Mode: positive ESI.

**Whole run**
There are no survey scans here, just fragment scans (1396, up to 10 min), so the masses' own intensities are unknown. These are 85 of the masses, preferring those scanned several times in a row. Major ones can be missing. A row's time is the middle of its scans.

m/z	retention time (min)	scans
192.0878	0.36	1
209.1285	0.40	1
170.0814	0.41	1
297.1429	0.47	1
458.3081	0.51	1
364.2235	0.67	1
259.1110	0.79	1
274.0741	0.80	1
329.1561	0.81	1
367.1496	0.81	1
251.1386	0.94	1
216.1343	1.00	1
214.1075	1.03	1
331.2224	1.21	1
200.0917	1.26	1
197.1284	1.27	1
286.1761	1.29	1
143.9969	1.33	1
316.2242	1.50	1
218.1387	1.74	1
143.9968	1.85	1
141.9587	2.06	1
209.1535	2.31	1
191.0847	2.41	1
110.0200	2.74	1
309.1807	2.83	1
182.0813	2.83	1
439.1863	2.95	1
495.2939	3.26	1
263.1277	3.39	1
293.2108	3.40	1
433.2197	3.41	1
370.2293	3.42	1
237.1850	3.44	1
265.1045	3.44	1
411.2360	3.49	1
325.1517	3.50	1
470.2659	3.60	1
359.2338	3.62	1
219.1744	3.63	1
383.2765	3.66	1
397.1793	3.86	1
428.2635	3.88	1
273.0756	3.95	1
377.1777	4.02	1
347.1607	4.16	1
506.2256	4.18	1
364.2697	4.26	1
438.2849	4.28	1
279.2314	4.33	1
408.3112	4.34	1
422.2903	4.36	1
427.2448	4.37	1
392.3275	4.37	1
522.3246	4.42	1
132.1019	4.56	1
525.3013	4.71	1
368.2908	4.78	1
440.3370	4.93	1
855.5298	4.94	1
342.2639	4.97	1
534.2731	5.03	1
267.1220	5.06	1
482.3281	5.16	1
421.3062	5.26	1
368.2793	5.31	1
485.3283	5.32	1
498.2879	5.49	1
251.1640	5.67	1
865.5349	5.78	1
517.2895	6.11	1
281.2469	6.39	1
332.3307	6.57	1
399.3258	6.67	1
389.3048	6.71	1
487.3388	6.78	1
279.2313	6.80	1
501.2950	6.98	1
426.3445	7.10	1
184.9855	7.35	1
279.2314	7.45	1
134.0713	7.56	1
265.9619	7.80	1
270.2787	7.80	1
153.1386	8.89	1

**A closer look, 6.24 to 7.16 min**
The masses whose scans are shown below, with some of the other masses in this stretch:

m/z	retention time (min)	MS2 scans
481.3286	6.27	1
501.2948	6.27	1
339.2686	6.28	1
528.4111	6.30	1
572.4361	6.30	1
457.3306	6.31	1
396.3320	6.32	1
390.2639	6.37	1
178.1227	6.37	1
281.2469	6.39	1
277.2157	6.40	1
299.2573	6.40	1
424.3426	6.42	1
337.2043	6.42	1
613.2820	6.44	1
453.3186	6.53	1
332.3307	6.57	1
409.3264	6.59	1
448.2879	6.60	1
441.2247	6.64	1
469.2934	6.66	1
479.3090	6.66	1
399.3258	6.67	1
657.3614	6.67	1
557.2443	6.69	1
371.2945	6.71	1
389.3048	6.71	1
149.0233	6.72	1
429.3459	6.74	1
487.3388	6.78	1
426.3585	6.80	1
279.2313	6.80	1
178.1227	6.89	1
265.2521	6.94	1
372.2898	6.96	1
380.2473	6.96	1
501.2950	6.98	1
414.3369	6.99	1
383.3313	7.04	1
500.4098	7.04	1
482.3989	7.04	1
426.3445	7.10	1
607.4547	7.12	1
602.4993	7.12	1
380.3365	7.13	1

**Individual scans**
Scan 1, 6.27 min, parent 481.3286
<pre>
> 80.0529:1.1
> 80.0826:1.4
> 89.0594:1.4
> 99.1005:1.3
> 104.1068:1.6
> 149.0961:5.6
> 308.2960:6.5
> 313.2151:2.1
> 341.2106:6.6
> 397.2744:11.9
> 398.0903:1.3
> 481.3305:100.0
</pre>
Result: Fragments with one fitting formula: 104.1068 C5H14NO+, 89.0594 C4H9O2+. No formula scored well. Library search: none.

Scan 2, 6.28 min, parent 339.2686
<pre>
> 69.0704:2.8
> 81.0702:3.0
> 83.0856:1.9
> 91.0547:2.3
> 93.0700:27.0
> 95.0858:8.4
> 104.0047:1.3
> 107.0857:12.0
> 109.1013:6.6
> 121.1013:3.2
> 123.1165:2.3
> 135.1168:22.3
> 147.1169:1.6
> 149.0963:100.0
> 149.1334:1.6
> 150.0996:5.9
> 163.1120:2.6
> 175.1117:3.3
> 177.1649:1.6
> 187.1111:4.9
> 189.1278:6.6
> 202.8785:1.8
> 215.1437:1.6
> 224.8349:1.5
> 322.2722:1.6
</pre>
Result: Ranked ion formulas (unconfirmed): C24H35O+, score 0.85. If C24H35O+: fragments: 189.1278 C13H17O+, 187.1111 C13H15O+, 149.0963 C10H13O+, 135.1168 C10H15+, 109.1013 C8H13+, 107.0857 C8H11+, 95.0858 C7H11+, 93.0700 C7H9+. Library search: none.

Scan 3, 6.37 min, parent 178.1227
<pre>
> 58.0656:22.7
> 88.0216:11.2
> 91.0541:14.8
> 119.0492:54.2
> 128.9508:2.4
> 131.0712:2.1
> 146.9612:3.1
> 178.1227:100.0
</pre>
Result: Ion formula C11H16NO+; adduct and structure open.
Fragment ions: 178.1227 = C11H16NO+ (precursor); 119.0492 = C8H7O+ loss of C3H9N; 91.0541 = C7H7+ loss of C4H9NO; 58.0656 = C3H8N+
Chance of each structure for C11H16NO [M]+: (3-formylphenyl)methyl-trimethylazanium, C[N+](C)(C)Cc1cccc(C=O)c1 0.34; (2-formylphenyl)methyl-trimethylazanium, C[N+](C)(C)Cc1ccccc1C=O 0.27; trimethyl(phenacyl)azanium, C[N+](C)(C)CC(=O)c1ccccc1 0.16; (4-formylphenyl)methyl-trimethylazanium, C[N+](C)(C)Cc1ccc(C=O)cc1 0.04; something else 0.19

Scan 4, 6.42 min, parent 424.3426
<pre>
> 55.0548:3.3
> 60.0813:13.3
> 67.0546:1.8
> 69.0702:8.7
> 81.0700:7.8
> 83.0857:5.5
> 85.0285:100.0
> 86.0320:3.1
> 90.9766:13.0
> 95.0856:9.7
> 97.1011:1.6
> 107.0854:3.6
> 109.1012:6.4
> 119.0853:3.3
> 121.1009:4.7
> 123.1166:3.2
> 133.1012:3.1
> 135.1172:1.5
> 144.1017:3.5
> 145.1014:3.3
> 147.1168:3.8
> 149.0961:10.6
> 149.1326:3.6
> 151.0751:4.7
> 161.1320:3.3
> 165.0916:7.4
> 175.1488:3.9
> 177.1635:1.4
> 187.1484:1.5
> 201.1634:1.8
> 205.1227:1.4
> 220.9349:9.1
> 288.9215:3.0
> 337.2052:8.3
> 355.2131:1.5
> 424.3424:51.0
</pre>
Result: Ion formula C25H46NO4+; adduct and structure open. Likely class: Fatty Acyls.
Fragment ions: 424.3424 = C25H46NO4+ (precursor); 165.0916 = C10H13O2+; 151.0751 = C9H11O2+; 149.0961 = C10H13O+; 121.1009 = C9H13+; 109.1012 = C8H13+; 95.0856 = C7H11+; 85.0285 = C4H5O2+; 83.0857 = C6H11+; 81.0700 = C6H9+; 69.0702 = C5H9+; 60.0813 = C3H10N+

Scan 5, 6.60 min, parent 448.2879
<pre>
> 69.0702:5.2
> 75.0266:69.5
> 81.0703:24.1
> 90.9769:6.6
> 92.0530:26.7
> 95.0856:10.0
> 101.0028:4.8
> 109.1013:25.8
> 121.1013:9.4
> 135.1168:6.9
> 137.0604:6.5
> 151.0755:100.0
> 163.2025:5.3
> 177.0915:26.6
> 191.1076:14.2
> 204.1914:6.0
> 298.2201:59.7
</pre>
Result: C26H42NO3S+; most likely C26H41NO3S as [M+H]+. No structure assigned.
Fragment ions: 298.2201 = C17H32NOS+; 191.1076 = C12H15O2+; 177.0915 = C11H13O2+; 151.0755 = C9H11O2+; 137.0604 = C8H9O2+; 135.1168 = C10H15+; 121.1013 = C9H13+; 109.1013 = C8H13+; 95.0856 = C7H11+; 92.0530 = C3H10NS+; 81.0703 = C6H9+; 75.0266 = C3H7S+; 69.0702 = C5H9+
Chance of each structure for C26H41NO3S [M+H]+: CSCCNC(=O)C(C)CCCC(C)=CCCC1(C)CCc2cc(O)c(C)c(C)c2O1 (in silico) 0.16; something else 0.84

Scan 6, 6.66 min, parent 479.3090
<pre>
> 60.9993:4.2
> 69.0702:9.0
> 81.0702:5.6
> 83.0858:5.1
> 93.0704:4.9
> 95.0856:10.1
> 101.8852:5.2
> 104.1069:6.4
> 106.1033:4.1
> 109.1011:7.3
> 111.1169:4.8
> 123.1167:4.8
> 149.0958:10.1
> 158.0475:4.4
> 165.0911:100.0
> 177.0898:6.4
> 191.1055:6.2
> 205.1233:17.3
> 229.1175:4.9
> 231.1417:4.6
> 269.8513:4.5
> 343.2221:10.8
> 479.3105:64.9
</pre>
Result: Fragments with one fitting formula: 109.1011 C8H13+, 104.1069 C5H14NO+, 95.0856 C7H11+, 83.0858 C6H11+, 81.0702 C6H9+, 69.0702 C5H9+. No formula scored well. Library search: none.

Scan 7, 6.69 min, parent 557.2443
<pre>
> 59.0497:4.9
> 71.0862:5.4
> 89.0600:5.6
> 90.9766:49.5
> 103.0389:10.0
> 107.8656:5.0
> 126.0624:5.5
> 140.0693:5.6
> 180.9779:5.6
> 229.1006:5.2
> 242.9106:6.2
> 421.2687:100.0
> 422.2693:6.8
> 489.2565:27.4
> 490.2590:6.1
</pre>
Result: Fragments with one fitting formula: 103.0389 C4H7O3+, 89.0600 C4H9O2+, 71.0862 C5H11+. No formula scored well. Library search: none.

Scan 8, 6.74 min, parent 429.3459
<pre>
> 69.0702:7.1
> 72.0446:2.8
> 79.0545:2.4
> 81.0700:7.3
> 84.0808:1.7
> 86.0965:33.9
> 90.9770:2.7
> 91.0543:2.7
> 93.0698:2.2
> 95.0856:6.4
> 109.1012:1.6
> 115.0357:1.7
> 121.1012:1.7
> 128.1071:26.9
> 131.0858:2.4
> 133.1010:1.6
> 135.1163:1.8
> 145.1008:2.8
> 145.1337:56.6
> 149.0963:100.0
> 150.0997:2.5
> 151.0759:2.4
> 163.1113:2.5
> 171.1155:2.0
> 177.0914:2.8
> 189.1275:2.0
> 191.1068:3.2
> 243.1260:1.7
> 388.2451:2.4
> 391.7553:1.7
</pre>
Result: Fragments with one fitting formula: 149.0963 C10H13O+, 145.1337 C7H17N2O+, 128.1071 C7H14NO+, 95.0856 C7H11+, 86.0965 C5H12N+, 81.0700 C6H9+, 69.0702 C5H9+. Commonly read as 86.0965 (leucine or isoleucine immonium), though other structures fit. Ranked ion formulas (unconfirmed): C27H45N2O2+, score 0.21. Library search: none.

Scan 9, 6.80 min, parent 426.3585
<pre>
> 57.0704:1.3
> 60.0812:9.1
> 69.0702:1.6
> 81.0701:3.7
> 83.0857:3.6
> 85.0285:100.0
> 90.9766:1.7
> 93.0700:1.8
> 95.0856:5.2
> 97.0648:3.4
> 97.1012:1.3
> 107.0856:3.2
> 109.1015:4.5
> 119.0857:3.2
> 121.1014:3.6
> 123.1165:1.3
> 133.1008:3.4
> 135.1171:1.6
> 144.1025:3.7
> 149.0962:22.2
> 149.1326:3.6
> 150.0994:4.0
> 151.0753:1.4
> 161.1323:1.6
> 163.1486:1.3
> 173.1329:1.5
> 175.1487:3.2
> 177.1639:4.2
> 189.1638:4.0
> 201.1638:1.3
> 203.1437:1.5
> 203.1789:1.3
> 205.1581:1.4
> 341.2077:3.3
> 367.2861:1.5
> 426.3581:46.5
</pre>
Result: [M+H]+ of CAR 18:1, C25H47NO4 (rule-based lipid annotation).
Fragment ions: 426.3581 = C25H48NO4+ (precursor); 189.1638 = C14H21+; 177.1639 = C13H21+; 149.0962 = C10H13O+; 109.1015 = C8H13+; 95.0856 = C7H11+; 85.0285 = C4H5O2+; 60.0812 = C3H10N+

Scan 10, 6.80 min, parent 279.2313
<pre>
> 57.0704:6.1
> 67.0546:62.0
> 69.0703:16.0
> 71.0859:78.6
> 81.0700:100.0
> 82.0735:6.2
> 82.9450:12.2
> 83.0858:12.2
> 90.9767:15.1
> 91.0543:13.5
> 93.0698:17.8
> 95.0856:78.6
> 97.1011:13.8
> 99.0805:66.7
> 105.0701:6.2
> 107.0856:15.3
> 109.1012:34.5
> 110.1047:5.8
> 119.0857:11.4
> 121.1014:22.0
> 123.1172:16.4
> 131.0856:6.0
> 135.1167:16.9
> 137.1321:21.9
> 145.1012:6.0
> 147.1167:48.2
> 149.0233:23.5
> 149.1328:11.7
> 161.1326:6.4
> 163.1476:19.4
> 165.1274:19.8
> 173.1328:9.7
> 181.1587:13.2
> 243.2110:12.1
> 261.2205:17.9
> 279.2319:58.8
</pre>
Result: Ion formula C18H31O2+; adduct and structure open. Likely class: Fatty Acyls. May be an in-source fragment.
Fragment ions: 279.2319 = C18H31O2+ (precursor); 261.2205 = C18H29O+ loss of H2O; 243.2110 = C18H27+ loss of 2 H2O; 181.1587 = C12H21O+ loss of C6H10O; 165.1274 = C11H17O+; 163.1476 = C12H19+; 161.1326 = C12H17+; 149.1328 = C11H17+; 147.1167 = C11H15+; 145.1012 = C11H13+; 137.1321 = C10H17+; 135.1167 = C10H15+; 131.0856 = C10H11+; 123.1172 = C9H15+; 121.1014 = C9H13+; 119.0857 = C9H11+; 109.1012 = C8H13+; 107.0856 = C8H11+; 105.0701 = C8H9+; 99.0805 = C6H11O+; 97.1011 = C7H13+; 95.0856 = C7H11+; 93.0698 = C7H9+; 91.0543 = C7H7+; 83.0858 = C6H11+; 81.0700 = C6H9+; 71.0859 = C5H11+; 69.0703 = C5H9+; 67.0546 = C5H7+; 57.0704 = C4H9+

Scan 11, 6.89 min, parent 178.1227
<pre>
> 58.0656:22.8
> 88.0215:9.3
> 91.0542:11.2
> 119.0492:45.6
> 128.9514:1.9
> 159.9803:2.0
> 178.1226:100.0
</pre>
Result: Ion formula C11H16NO+; adduct and structure open. Likely class: Benzene and substituted derivatives.
Fragment ions: 178.1226 = C11H16NO+ (precursor); 119.0492 = C8H7O+ loss of C3H9N; 91.0542 = C7H7+ loss of C4H9NO; 58.0656 = C3H8N+
Chance of each structure for C11H16NO [M]+: (3-formylphenyl)methyl-trimethylazanium, C[N+](C)(C)Cc1cccc(C=O)c1 0.34; (2-formylphenyl)methyl-trimethylazanium, C[N+](C)(C)Cc1ccccc1C=O 0.27; trimethyl(phenacyl)azanium, C[N+](C)(C)CC(=O)c1ccccc1 0.16; (4-formylphenyl)methyl-trimethylazanium, C[N+](C)(C)Cc1ccc(C=O)cc1 0.04; something else 0.19

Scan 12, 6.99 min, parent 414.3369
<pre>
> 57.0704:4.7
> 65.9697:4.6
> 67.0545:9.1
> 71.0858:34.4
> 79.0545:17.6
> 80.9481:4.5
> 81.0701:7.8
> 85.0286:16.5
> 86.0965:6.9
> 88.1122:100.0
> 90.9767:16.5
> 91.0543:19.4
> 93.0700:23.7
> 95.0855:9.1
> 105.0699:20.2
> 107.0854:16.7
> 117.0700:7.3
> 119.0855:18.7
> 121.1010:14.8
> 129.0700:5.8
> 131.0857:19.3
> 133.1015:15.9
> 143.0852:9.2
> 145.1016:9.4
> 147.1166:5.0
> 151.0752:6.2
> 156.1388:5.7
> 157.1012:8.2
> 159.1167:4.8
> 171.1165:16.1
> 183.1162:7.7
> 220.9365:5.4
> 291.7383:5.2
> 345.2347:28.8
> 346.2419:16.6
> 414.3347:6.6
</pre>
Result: Level 3: related to *NCCCCC with * = one 22:6 acyl chain, with +O (+15.9949 Da). So [M+H]+ of C27H43NO2. Reads as an extra oxygen (hydroxylated or oxidized form). The link is tentative.
Fragment ions: 414.3347 = C27H44NO2+ (precursor); 183.1162 = C14H15+; 171.1165 = C13H15+; 159.1167 = C12H15+; 157.1012 = C12H13+; 156.1388 = C9H18NO+; 151.0752 = C9H11O2+; 147.1166 = C11H15+; 145.1016 = C11H13+; 143.0852 = C11H11+; 133.1015 = C10H13+; 131.0857 = C10H11+; 129.0700 = C10H9+; 121.1010 = C9H13+; 119.0855 = C9H11+; 117.0700 = C9H9+; 107.0854 = C8H11+; 105.0699 = C8H9+; 95.0855 = C7H11+; 93.0700 = C7H9+; 91.0543 = C7H7+; 88.1122 = C5H14N+; 86.0965 = C5H12N+; 81.0701 = C6H9+; 79.0545 = C6H7+; 71.0858 = C5H11+; 67.0545 = C5H7+; 57.0704 = C4H9+

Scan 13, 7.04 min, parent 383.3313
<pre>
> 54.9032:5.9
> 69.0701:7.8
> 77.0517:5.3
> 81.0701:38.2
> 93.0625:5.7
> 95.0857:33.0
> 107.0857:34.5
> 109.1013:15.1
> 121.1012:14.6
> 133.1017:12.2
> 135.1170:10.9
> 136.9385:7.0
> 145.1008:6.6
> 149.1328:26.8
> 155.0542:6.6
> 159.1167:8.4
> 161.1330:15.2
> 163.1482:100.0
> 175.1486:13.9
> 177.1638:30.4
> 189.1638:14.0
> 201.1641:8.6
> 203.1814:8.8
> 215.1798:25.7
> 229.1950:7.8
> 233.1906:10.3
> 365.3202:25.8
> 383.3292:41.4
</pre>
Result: Ion formula C27H43O+; adduct and structure open.
Fragment ions: 383.3292 = C27H43O+ (precursor); 365.3202 = C27H41+ loss of H2O; 233.1906 = C16H25O+; 229.1950 = C17H25+; 215.1798 = C16H23+; 201.1641 = C15H21+; 189.1638 = C14H21+; 177.1638 = C13H21+; 175.1486 = C13H19+; 163.1482 = C12H19+; 161.1330 = C12H17+; 159.1167 = C12H15+; 149.1328 = C11H17+; 145.1008 = C11H13+; 135.1170 = C10H15+; 133.1017 = C10H13+; 121.1012 = C9H13+; 109.1013 = C8H13+; 107.0857 = C8H11+; 95.0857 = C7H11+; 81.0701 = C6H9+; 69.0701 = C5H9+

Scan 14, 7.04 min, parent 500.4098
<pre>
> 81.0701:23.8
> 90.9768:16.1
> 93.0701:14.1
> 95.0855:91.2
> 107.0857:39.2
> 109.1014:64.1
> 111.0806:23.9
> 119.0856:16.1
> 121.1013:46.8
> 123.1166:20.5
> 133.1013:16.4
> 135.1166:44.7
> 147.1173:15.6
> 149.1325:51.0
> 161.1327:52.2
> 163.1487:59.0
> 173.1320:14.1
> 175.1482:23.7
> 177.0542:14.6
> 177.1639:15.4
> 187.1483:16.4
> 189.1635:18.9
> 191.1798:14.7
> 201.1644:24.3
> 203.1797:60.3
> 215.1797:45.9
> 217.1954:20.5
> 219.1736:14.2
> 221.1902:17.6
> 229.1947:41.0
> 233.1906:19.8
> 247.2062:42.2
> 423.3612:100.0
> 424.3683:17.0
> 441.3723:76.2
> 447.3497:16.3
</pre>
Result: Best ion formula, uncertain: C32H54NO3+.
Fragment ions: 441.3723 = C30H49O2+ loss of C2H5NO; 424.3683 = C30H48O+•; 423.3612 = C30H47O+ loss of C2H7NO2; 247.2062 = C17H27O+; 233.1906 = C16H25O+; 229.1947 = C17H25+; 221.1902 = C15H25O+; 219.1736 = C15H23O+; 217.1954 = C16H25+; 215.1797 = C16H23+; 203.1797 = C15H23+; 201.1644 = C15H21+; 191.1798 = C14H23+; 189.1635 = C14H21+; 187.1483 = C14H19+; 177.1639 = C13H21+; 177.0542 = C10H9O3+; 175.1482 = C13H19+; 173.1320 = C13H17+; 163.1487 = C12H19+; 161.1327 = C12H17+; 149.1325 = C11H17+; 147.1173 = C11H15+; 135.1166 = C10H15+; 133.1013 = C10H13+; 123.1166 = C9H15+; 121.1013 = C9H13+; 119.0856 = C9H11+; 111.0806 = C7H11O+; 109.1014 = C8H13+; 107.0857 = C8H11+; 95.0855 = C7H11+; 93.0701 = C7H9+; 81.0701 = C6H9+

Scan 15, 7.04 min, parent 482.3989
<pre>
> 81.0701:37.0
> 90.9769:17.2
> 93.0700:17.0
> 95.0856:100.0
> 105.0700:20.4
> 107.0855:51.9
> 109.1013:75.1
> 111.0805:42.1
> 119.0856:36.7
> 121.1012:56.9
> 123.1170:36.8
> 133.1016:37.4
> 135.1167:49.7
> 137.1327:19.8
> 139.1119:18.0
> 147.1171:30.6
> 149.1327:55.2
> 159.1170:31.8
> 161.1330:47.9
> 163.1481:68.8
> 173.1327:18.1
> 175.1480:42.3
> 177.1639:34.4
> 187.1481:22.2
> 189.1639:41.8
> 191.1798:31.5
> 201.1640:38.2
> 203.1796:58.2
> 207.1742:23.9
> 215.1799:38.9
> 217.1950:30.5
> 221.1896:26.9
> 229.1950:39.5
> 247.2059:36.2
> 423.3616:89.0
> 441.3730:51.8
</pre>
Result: Best ion formula, uncertain: C32H52NO2+. This ion alone may not settle the call.
Fragment ions: 441.3730 = C30H49O2+ loss of C2H3N; 423.3616 = C30H47O+ loss of C2H5NO; 247.2059 = C17H27O+; 229.1950 = C17H25+; 221.1896 = C15H25O+; 217.1950 = C16H25+; 215.1799 = C16H23+; 207.1742 = C14H23O+; 203.1796 = C15H23+; 201.1640 = C15H21+; 191.1798 = C14H23+; 189.1639 = C14H21+; 187.1481 = C14H19+; 177.1639 = C13H21+; 175.1480 = C13H19+; 173.1327 = C13H17+; 163.1481 = C12H19+; 161.1330 = C12H17+; 159.1170 = C12H15+; 149.1327 = C11H17+; 147.1171 = C11H15+; 139.1119 = C9H15O+; 137.1327 = C10H17+; 135.1167 = C10H15+; 133.1016 = C10H13+; 123.1170 = C9H15+; 121.1012 = C9H13+; 119.0856 = C9H11+; 111.0805 = C7H11O+; 109.1013 = C8H13+; 107.0855 = C8H11+; 105.0700 = C8H9+; 95.0856 = C7H11+; 93.0700 = C7H9+; 81.0701 = C6H9+

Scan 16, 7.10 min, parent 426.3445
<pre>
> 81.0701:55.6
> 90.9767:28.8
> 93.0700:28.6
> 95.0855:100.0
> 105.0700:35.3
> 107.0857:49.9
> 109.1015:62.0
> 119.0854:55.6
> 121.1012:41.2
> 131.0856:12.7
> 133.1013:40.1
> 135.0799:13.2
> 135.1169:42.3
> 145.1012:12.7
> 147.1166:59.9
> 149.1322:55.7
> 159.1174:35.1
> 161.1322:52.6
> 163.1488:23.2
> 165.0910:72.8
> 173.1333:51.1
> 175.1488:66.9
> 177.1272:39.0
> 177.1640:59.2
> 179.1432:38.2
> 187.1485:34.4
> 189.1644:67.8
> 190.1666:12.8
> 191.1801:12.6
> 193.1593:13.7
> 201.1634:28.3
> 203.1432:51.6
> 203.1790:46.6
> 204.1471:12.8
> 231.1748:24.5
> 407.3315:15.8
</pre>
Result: Best ion formula, uncertain: C29H45O2+. The selected precursor is its M+1 isotope peak.

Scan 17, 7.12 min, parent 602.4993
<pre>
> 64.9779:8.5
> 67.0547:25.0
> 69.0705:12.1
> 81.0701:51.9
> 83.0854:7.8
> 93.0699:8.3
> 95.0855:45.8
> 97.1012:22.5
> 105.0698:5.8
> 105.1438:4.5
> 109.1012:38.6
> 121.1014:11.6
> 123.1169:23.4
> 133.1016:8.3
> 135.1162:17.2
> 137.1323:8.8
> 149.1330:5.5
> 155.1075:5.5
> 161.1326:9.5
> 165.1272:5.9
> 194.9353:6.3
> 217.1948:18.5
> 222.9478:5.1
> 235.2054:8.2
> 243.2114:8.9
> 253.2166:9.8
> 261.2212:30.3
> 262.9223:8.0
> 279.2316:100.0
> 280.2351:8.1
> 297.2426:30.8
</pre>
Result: C34H68NO7+; most likely C34H64O7 as [M+NH4]+. No structure assigned.
Fragment ions: 297.2426 = C18H33O3+; 279.2316 = C18H31O2+; 261.2212 = C18H29O+; 253.2166 = C16H29O2+; 243.2114 = C18H27+; 235.2054 = C16H27O+; 217.1948 = C16H25+; 165.1272 = C11H17O+; 161.1326 = C12H17+; 155.1075 = C9H15O2+; 149.1330 = C11H17+; 137.1323 = C10H17+; 135.1162 = C10H15+; 133.1016 = C10H13+; 123.1169 = C9H15+; 121.1014 = C9H13+; 109.1012 = C8H13+; 105.0698 = C8H9+; 97.1012 = C7H13+; 95.0855 = C7H11+; 93.0699 = C7H9+; 83.0854 = C6H11+; 81.0701 = C6H9+; 69.0705 = C5H9+; 67.0547 = C5H7+

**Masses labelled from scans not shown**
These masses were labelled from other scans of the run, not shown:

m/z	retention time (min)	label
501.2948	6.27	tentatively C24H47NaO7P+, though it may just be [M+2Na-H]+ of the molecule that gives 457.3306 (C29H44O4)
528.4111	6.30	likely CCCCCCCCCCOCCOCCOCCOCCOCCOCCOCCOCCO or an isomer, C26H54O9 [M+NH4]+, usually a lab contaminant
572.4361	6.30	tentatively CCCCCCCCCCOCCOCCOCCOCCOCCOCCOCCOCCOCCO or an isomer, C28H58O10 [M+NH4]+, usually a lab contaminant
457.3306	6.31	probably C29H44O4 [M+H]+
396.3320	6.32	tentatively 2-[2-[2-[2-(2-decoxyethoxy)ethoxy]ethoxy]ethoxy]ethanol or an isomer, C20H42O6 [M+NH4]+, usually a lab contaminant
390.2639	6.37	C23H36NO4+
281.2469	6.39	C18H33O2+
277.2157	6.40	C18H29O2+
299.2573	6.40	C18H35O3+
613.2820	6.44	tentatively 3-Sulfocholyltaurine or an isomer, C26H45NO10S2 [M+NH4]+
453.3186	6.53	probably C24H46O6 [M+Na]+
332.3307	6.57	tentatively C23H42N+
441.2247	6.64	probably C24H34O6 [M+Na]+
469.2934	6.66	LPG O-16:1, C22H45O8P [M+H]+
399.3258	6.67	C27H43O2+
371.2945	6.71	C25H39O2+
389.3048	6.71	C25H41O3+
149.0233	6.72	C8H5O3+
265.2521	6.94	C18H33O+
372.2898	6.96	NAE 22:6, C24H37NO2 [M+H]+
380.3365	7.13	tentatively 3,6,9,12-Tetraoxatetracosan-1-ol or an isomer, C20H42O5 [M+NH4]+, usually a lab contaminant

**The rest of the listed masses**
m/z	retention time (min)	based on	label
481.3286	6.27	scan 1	not assigned
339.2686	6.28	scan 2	not assigned
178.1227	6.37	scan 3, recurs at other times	C11H16NO+ (perhaps background, or a peak's tail)
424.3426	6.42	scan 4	C25H46NO4+
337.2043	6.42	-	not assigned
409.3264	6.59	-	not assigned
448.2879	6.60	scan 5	probably C26H41NO3S [M+H]+
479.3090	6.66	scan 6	not assigned
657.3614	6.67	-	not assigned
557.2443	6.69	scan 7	not assigned
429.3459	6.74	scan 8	not assigned
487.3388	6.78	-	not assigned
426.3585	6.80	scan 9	CAR 18:1, C25H47NO4 [M+H]+
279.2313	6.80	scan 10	C18H31O2+
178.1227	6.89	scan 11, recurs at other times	C11H16NO+ (perhaps background, or a peak's tail)
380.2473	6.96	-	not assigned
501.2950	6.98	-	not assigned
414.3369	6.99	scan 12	probably C27H43NO2 [M+H]+
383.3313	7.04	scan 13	C27H43O+
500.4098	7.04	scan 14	tentatively C32H54NO3+
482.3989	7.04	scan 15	tentatively C32H52NO2+
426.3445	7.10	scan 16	perhaps an isotope peak of C29H45O2+
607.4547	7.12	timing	probably [M+Na]+ of the molecule that gives 602.4993 (C34H64O7)
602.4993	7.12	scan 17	probably C34H64O7 [M+NH4]+

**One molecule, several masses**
- At 7.12 min, 2 masses probably come from one molecule, C34H64O7: 602.4993 [M+NH4]+ and 607.4547 [M+Na]+.